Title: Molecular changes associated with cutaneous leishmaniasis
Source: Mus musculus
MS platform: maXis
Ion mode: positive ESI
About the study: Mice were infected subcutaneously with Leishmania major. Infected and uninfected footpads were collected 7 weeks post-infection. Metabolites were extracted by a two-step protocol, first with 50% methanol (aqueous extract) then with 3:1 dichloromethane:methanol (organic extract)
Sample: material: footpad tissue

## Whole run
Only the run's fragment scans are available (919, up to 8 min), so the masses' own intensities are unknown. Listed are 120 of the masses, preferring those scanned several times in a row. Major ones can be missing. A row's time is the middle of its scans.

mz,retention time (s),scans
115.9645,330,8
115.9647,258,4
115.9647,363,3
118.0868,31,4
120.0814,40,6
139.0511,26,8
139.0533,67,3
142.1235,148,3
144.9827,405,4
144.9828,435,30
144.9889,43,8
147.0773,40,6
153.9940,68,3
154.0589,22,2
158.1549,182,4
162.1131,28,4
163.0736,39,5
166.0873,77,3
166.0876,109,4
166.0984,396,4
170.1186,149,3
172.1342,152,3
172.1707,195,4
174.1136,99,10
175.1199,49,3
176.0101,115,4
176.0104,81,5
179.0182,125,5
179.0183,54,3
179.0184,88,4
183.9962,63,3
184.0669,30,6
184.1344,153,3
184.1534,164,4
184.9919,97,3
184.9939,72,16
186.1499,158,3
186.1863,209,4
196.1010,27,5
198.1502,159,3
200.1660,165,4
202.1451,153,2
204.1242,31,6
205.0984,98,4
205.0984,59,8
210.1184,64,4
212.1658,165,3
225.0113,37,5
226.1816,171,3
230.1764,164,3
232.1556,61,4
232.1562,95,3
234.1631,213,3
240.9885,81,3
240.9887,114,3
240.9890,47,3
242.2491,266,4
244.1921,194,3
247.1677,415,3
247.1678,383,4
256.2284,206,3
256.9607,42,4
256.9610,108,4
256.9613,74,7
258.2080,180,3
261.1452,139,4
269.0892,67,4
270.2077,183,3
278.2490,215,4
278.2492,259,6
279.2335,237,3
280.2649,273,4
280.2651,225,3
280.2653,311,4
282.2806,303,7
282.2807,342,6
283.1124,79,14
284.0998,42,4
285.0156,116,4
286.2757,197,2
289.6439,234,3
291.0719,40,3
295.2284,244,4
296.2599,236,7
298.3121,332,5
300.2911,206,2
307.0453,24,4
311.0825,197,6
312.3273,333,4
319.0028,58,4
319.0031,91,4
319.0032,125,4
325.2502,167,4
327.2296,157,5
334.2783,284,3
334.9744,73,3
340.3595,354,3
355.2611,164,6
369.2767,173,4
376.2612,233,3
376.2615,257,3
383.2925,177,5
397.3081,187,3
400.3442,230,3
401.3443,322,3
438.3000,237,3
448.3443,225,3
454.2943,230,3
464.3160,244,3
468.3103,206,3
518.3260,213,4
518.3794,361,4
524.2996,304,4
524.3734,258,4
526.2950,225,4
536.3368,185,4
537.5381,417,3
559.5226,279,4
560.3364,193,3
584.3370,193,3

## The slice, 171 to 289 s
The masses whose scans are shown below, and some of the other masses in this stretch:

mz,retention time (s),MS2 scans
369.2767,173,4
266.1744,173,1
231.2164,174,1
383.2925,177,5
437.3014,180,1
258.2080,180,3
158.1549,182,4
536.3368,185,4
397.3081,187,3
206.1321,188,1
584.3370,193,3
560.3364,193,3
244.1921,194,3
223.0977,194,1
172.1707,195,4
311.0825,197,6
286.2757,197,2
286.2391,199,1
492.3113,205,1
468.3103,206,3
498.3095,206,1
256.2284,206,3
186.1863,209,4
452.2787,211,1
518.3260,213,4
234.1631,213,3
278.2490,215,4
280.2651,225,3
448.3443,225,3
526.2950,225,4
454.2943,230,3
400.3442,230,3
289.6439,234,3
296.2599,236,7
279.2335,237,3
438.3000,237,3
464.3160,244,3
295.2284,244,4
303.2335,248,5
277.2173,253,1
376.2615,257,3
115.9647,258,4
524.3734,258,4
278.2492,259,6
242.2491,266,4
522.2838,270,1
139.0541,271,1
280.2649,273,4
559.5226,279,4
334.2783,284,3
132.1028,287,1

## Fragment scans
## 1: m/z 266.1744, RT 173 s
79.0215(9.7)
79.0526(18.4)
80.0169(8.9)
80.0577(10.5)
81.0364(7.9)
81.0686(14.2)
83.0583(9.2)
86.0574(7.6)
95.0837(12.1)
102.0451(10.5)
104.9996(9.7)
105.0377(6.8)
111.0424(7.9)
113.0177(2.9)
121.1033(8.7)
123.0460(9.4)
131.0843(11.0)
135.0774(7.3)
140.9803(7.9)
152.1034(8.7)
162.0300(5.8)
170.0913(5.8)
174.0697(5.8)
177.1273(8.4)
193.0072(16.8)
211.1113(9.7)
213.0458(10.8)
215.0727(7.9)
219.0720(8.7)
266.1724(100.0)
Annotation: Ion formula probably C15H24NO3+.

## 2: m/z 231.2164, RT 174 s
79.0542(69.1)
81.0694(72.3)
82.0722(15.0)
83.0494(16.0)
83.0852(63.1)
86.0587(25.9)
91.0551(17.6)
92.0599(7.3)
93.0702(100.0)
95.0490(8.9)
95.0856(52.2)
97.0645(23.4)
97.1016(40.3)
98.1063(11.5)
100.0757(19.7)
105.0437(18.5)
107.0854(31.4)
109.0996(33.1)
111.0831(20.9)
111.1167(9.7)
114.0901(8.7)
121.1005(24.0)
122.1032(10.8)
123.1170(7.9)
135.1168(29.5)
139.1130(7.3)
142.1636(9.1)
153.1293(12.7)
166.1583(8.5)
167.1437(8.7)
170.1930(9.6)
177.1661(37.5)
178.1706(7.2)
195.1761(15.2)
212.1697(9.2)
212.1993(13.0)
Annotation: Small ions: 86.0587 C4H8NO+.

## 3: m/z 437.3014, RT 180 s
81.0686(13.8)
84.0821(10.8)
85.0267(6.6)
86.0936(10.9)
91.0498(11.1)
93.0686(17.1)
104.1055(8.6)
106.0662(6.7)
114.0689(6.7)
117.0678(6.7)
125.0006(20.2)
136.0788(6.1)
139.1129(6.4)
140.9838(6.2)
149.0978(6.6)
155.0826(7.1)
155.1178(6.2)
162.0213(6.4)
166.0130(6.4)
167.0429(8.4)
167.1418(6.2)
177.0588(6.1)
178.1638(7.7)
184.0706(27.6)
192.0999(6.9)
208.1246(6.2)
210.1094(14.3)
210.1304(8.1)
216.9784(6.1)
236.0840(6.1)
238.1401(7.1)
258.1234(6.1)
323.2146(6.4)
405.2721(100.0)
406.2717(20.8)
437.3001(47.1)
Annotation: Ion formula probably C24H41N2O5+. Estimated probability 0.50.
Annotated peaks:
  m/z 81.0686 C6H9+
  m/z 84.0821 C5H10N+
  m/z 85.0267 C4H5O2+
  m/z 91.0498 C2H7N2O2+
  m/z 93.0686 C7H9+
  m/z 104.1055 C5H14NO+
  m/z 106.0662 C7H8N+
  m/z 117.0678 C9H9+
  m/z 139.1129 C9H15O+
  m/z 155.0826 C7H11N2O2+
  m/z 155.1178 C8H15N2O+
  m/z 166.0130 C7H4NO4+
  m/z 167.0429 C7H7N2O3+
  m/z 167.1418 C11H19O+
  m/z 192.0999 C11H14NO2+
  m/z 323.2146 C21H27N2O+
  m/z 405.2721 C23H37N2O4+ (CH4O lost)
  m/z 437.3001 C24H41N2O5+ precursor

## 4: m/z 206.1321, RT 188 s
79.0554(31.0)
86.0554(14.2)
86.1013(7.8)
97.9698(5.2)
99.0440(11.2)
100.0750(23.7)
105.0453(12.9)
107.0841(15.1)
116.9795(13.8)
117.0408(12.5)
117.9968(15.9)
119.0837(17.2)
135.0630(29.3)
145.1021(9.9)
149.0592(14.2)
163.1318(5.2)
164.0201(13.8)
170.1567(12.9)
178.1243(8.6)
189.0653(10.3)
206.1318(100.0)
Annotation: Small ions: 79.0554 C6H7+.

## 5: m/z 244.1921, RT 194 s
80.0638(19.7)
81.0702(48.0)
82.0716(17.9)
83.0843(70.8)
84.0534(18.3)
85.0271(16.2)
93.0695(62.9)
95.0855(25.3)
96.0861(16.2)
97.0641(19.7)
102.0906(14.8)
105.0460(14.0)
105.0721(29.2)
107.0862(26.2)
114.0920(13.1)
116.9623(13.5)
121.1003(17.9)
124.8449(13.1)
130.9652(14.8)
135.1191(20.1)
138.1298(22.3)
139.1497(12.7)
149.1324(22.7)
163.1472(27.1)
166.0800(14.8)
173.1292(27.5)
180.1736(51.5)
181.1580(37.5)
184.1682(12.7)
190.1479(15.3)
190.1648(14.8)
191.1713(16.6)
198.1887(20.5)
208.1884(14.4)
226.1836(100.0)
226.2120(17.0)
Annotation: Composition C13H26NO3+; not identified further. Estimated probability 0.99.
Annotated peaks:
  m/z 81.0702 C6H9+
  m/z 83.0843 C6H11+
  m/z 85.0271 C4H5O2+
  m/z 93.0695 C7H9+
  m/z 95.0855 C7H11+
  m/z 97.0641 C6H9O+
  m/z 102.0906 C5H12NO+
  m/z 107.0862 C8H11+
  m/z 114.0920 C6H12NO+
  m/z 121.1003 C9H13+
  m/z 139.1497 C10H19+
  m/z 149.1324 C11H17+
  m/z 163.1472 C12H19+
  m/z 180.1736 C12H22N+ (CH2O2 + H2O lost)
  m/z 181.1580 C12H21O+ (CH5NO2 lost)
  m/z 184.1682 C11H22NO+ (C2H4O2 lost)

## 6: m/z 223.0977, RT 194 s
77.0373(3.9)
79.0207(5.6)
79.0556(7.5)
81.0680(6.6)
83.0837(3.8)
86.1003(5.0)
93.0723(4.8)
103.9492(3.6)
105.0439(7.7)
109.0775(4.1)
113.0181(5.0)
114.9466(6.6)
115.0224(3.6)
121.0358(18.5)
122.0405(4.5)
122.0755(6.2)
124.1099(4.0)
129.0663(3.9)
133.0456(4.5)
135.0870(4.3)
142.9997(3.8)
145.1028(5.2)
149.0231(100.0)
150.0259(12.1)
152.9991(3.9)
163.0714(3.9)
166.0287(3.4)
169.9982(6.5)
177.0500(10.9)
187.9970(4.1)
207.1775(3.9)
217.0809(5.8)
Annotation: Ion C12H15O4+, likely [M+H]+ of C12H14O4; structure open. Estimated probability 0.86.
Ranked candidates for C12H14O4 [M+H]+:
  Diethyl phthalate, CCOC(=O)c1ccccc1C(=O)OCC, p=0.35
  Monobutyl phthalate, CCCCOC(=O)c1ccccc1C(=O)O, p=0.05
  not listed, p=0.60
Annotated peaks:
  m/z 79.0556 C6H7+
  m/z 81.0680 C6H9+
  m/z 145.1028 C11H13+ (CH2O4 lost)
  m/z 149.0231 C8H5O3+ (C4H10O lost)

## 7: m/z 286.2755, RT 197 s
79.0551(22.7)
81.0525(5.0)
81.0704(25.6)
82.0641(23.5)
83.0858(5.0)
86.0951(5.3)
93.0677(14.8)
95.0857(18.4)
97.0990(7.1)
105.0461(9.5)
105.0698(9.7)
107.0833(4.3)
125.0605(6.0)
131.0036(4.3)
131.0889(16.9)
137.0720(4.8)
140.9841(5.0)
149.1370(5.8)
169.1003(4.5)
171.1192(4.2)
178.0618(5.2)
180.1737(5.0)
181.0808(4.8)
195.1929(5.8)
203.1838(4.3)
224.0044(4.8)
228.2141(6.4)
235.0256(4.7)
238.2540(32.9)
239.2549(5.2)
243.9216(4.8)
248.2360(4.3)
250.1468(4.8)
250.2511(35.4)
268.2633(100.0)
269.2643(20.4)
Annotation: Ion C17H36NO2+, likely [M+H]+ of C17H35NO2; structure open. Estimated probability 0.82.
Annotated peaks:
  m/z 79.0551 C6H7+
  m/z 81.0704 C6H9+
  m/z 82.0641 C5H8N+
  m/z 83.0858 C6H11+
  m/z 86.0951 C5H12N+
  m/z 95.0857 C7H11+
  m/z 105.0698 C8H9+
  m/z 238.2540 C16H32N+ (CH4O2 lost)
  m/z 250.2511 C17H32N+ (2 H2O lost)
  m/z 268.2633 C17H34NO+ (H2O lost)

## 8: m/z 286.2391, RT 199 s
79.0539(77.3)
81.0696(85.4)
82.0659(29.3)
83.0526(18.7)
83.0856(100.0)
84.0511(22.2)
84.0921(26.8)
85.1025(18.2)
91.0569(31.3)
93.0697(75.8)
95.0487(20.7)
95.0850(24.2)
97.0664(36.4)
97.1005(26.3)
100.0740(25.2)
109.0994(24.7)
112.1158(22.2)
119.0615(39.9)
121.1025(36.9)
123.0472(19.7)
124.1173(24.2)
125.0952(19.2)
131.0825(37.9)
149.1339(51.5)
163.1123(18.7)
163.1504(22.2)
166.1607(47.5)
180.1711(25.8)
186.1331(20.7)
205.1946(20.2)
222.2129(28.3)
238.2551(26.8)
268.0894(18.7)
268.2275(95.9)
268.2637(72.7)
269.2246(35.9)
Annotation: Ion formula probably C16H32NO3+. Estimated probability 0.72.
Annotated peaks:
  m/z 79.0539 C6H7+
  m/z 81.0696 C6H9+
  m/z 82.0659 C5H8N+
  m/z 83.0856 C6H11+
  m/z 85.1025 C6H13+
  m/z 93.0697 C7H9+
  m/z 95.0487 C6H7O+
  m/z 95.0850 C7H11+
  m/z 97.0664 C6H9O+
  m/z 97.1005 C7H13+
  m/z 100.0740 C5H10NO+
  m/z 109.0994 C8H13+
  m/z 121.1025 C9H13+
  m/z 125.0952 C8H13O+
  m/z 149.1339 C11H17+
  m/z 166.1607 C11H20N+
  m/z 205.1946 C15H25+
  m/z 268.2275 C16H30NO2+ (H2O lost)

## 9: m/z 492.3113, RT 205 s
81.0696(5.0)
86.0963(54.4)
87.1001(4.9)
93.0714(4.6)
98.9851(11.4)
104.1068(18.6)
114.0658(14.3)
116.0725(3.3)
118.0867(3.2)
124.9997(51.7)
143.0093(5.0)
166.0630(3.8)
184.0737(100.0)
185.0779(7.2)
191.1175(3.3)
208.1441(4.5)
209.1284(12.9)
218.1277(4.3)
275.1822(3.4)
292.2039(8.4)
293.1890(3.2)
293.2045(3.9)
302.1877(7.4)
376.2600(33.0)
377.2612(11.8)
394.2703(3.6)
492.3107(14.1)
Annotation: LPC 16:2, C24H46NO7P, [M+H]+; lysophosphatidylcholine by its class-specific fragments.
Annotated peaks:
  m/z 81.0696 C6H9+
  m/z 86.0963 C5H12N+
  m/z 93.0714 C7H9+
  m/z 98.9851 H4O4P+
  m/z 104.1068 C5H14NO+
  m/z 124.9997 C2H6O4P+
  m/z 143.0093 C2H8O5P+
  m/z 209.1284 C9H22O3P+
  m/z 292.2039 C14H31NO3P+
  m/z 302.1877 C15H29NO3P+
  m/z 376.2600 C19H39NO4P+
  m/z 492.3107 C24H47NO7P+ precursor

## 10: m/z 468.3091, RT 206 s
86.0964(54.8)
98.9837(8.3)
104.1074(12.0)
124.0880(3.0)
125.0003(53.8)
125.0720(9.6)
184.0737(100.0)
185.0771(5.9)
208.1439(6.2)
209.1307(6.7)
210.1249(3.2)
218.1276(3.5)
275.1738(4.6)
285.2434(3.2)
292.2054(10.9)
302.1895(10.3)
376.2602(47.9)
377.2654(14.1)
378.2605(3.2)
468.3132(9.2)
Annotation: Fragments are those of a lysophosphatidylcholine. Mass fits LPC 14:0, C22H46NO7P, as [M+H]+.
Annotated peaks:
  m/z 86.0964 C5H12N+
  m/z 98.9837 H4O4P+
  m/z 104.1074 C5H14NO+
  m/z 125.0003 C2H6O4P+
  m/z 275.1738 C14H28O3P+
  m/z 292.2054 C14H31NO3P+
  m/z 376.2602 C19H39NO4P+ (C3H8O3 lost)
  m/z 468.3132 C22H47NO7P+ precursor

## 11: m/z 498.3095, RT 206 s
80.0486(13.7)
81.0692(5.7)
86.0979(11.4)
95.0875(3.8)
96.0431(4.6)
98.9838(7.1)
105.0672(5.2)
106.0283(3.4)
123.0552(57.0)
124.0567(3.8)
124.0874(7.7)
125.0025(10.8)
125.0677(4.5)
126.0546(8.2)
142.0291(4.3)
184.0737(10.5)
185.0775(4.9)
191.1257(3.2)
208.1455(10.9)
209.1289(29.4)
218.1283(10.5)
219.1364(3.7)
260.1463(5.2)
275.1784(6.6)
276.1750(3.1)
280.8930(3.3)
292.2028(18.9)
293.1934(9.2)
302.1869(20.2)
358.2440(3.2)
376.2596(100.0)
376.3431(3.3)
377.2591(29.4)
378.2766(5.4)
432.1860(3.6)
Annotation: Small ions: 86.0979 C5H12N+. Formula candidates: C23H50NO6P2+, score 0.12.

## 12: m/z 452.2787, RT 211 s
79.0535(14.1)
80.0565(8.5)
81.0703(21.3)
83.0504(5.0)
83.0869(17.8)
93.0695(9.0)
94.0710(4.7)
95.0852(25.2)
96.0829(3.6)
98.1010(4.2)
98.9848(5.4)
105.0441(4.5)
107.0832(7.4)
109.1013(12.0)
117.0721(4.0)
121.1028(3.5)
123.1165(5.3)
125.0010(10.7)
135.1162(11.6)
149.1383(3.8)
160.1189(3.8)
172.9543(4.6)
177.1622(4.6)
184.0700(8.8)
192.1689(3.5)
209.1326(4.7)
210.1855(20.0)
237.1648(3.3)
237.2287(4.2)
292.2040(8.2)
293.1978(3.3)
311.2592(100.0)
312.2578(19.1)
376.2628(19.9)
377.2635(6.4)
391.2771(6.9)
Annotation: Composition C21H43NO7P+; not identified further. Estimated probability 0.95. Class: Glycerophospholipids.
Annotated peaks:
  m/z 79.0535 C6H7+
  m/z 81.0703 C6H9+
  m/z 83.0504 C5H7O+
  m/z 83.0869 C6H11+
  m/z 93.0695 C7H9+
  m/z 95.0852 C7H11+
  m/z 98.9848 H4O4P+
  m/z 109.1013 C8H13+
  m/z 123.1165 C9H15+
  m/z 125.0010 C2H6O4P+
  m/z 135.1162 C10H15+
  m/z 177.1622 C13H21+
  m/z 209.1326 C16H17+
  m/z 210.1855 C13H24NO+
  m/z 292.2040 C14H31NO3P+
  m/z 311.2592 C19H35O3+
  m/z 376.2628 C19H39NO4P+ (C2H4O3 lost)

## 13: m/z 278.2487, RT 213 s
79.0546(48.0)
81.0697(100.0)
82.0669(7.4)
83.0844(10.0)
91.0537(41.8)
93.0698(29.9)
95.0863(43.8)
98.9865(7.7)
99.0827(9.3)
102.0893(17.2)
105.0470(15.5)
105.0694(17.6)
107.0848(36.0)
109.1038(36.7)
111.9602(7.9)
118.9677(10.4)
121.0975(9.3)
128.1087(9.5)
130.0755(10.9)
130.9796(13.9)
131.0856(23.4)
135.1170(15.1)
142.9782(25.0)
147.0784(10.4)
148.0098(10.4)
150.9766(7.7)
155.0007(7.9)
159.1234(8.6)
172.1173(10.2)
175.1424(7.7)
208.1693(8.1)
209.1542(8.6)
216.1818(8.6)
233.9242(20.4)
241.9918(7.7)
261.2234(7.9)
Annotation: Composition C18H32NO+; not identified further. Estimated probability 0.94.
Annotated peaks:
  m/z 79.0546 C6H7+
  m/z 81.0697 C6H9+
  m/z 82.0669 C5H8N+
  m/z 83.0844 C6H11+
  m/z 91.0537 C7H7+
  m/z 93.0698 C7H9+
  m/z 95.0863 C7H11+
  m/z 105.0694 C8H9+
  m/z 107.0848 C8H11+
  m/z 131.0856 C10H11+
  m/z 135.1170 C10H15+
  m/z 147.0784 C10H11O+
  m/z 208.1693 C13H22NO+ (C5H10 lost)
  m/z 261.2234 C18H29O+ (NH3 lost)

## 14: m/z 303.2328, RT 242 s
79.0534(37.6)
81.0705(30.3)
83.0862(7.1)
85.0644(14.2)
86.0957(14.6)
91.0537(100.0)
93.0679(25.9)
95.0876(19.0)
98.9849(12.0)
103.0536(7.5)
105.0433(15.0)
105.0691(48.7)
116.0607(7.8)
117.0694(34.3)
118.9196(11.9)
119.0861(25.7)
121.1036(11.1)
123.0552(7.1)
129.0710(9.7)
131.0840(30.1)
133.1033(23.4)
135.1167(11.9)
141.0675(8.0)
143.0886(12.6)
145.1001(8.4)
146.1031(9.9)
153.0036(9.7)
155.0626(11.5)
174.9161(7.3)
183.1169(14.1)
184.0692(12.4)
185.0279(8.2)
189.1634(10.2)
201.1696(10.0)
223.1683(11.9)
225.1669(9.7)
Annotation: Small ions: 86.0957 C5H12N+, 83.0862 C6H11+, 81.0705 C6H9+.

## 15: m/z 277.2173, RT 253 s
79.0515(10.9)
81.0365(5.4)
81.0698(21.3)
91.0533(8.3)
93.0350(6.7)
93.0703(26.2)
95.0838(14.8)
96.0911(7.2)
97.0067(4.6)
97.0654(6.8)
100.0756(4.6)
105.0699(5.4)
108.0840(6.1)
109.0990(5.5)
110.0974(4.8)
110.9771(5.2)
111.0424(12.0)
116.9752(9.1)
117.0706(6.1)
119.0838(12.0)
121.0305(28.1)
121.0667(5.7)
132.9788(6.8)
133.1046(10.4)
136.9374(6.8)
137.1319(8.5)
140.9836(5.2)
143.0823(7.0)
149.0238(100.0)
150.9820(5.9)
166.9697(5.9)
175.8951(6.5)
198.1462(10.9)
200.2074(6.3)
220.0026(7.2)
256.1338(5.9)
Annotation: Ion formula probably C18H29O2+. Some main peaks are unassigned, so the spectrum may be mixed.

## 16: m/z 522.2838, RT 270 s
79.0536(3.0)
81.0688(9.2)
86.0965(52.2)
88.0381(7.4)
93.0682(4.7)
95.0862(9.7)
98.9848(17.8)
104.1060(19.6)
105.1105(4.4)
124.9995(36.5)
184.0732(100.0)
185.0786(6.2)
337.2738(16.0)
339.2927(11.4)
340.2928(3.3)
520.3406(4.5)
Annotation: A weak lead: LPS 18:2, C24H44NO9P, [M+H]+. This scan alone may not settle the call. Estimated probability 0.60.
Annotated peaks:
  m/z 81.0688 C6H9+
  m/z 86.0965 C5H12N+
  m/z 88.0381 C3H6NO2+
  m/z 93.0682 C7H9+
  m/z 95.0862 C7H11+
  m/z 98.9848 H4O4P+
  m/z 104.1060 C5H14NO+
  m/z 124.9995 C2H6O4P+
  m/z 184.0732 C5H15NO4P+
  m/z 337.2738 C21H37O3+
  m/z 339.2927 C21H39O3+

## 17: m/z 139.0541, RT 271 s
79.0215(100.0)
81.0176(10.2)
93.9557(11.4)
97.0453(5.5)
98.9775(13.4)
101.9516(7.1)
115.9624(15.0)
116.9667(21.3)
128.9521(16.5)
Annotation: Ion formula probably C3H11N2O2S+. Estimated probability 0.85.
Annotated peaks:
  m/z 79.0215 C2H7OS+ (CH4N2O lost)

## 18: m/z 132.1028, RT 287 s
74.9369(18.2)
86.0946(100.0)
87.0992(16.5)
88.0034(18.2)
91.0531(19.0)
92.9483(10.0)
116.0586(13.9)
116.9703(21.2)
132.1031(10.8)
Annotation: Ion C6H14NO2+, likely [M+H]+ of C6H13NO2; structure open.

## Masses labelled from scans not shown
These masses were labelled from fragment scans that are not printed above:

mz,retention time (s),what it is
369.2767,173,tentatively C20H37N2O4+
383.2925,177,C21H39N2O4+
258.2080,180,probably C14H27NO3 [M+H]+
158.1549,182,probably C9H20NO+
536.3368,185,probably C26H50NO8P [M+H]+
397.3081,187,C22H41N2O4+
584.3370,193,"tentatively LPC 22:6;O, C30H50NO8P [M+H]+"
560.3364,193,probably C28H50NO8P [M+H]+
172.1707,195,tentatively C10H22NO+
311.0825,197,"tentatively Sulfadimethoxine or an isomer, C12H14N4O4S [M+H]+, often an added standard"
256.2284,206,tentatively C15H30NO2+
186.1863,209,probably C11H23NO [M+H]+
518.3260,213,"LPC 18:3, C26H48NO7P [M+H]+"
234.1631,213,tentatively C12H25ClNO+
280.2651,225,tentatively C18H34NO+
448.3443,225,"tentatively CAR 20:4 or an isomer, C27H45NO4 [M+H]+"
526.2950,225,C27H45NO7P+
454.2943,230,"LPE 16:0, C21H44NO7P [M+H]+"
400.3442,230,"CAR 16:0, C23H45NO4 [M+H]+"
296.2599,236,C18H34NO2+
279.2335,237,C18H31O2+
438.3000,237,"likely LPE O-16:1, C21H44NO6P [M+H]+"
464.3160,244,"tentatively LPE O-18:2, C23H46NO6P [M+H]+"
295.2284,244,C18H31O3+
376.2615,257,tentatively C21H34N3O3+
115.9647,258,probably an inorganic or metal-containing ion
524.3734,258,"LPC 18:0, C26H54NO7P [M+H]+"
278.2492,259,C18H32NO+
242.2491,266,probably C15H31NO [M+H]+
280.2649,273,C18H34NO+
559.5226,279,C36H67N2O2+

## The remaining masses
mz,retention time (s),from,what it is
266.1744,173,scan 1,tentatively C15H24NO3+
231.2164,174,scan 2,unlabelled
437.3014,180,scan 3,tentatively C24H41N2O5+
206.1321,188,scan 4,unlabelled
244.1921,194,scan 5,C13H26NO3+
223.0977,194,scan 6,probably C12H14O4 [M+H]+
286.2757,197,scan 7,probably C17H35NO2 [M+H]+
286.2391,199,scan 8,tentatively C16H32NO3+
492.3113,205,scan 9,"LPC 16:2, C24H46NO7P [M+H]+"
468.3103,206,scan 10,"LPC 14:0, C22H46NO7P [M+H]+"
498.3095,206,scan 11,unlabelled
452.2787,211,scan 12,C21H43NO7P+
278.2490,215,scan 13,C18H32NO+
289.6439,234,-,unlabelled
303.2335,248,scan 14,unlabelled
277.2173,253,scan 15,tentatively C18H29O2+ (the spectrum may be mixed)
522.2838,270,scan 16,"tentatively LPS 18:2, C24H44NO9P [M+H]+"
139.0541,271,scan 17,tentatively C3H11N2O2S+
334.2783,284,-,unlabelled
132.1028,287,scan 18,probably C6H13NO2 [M+H]+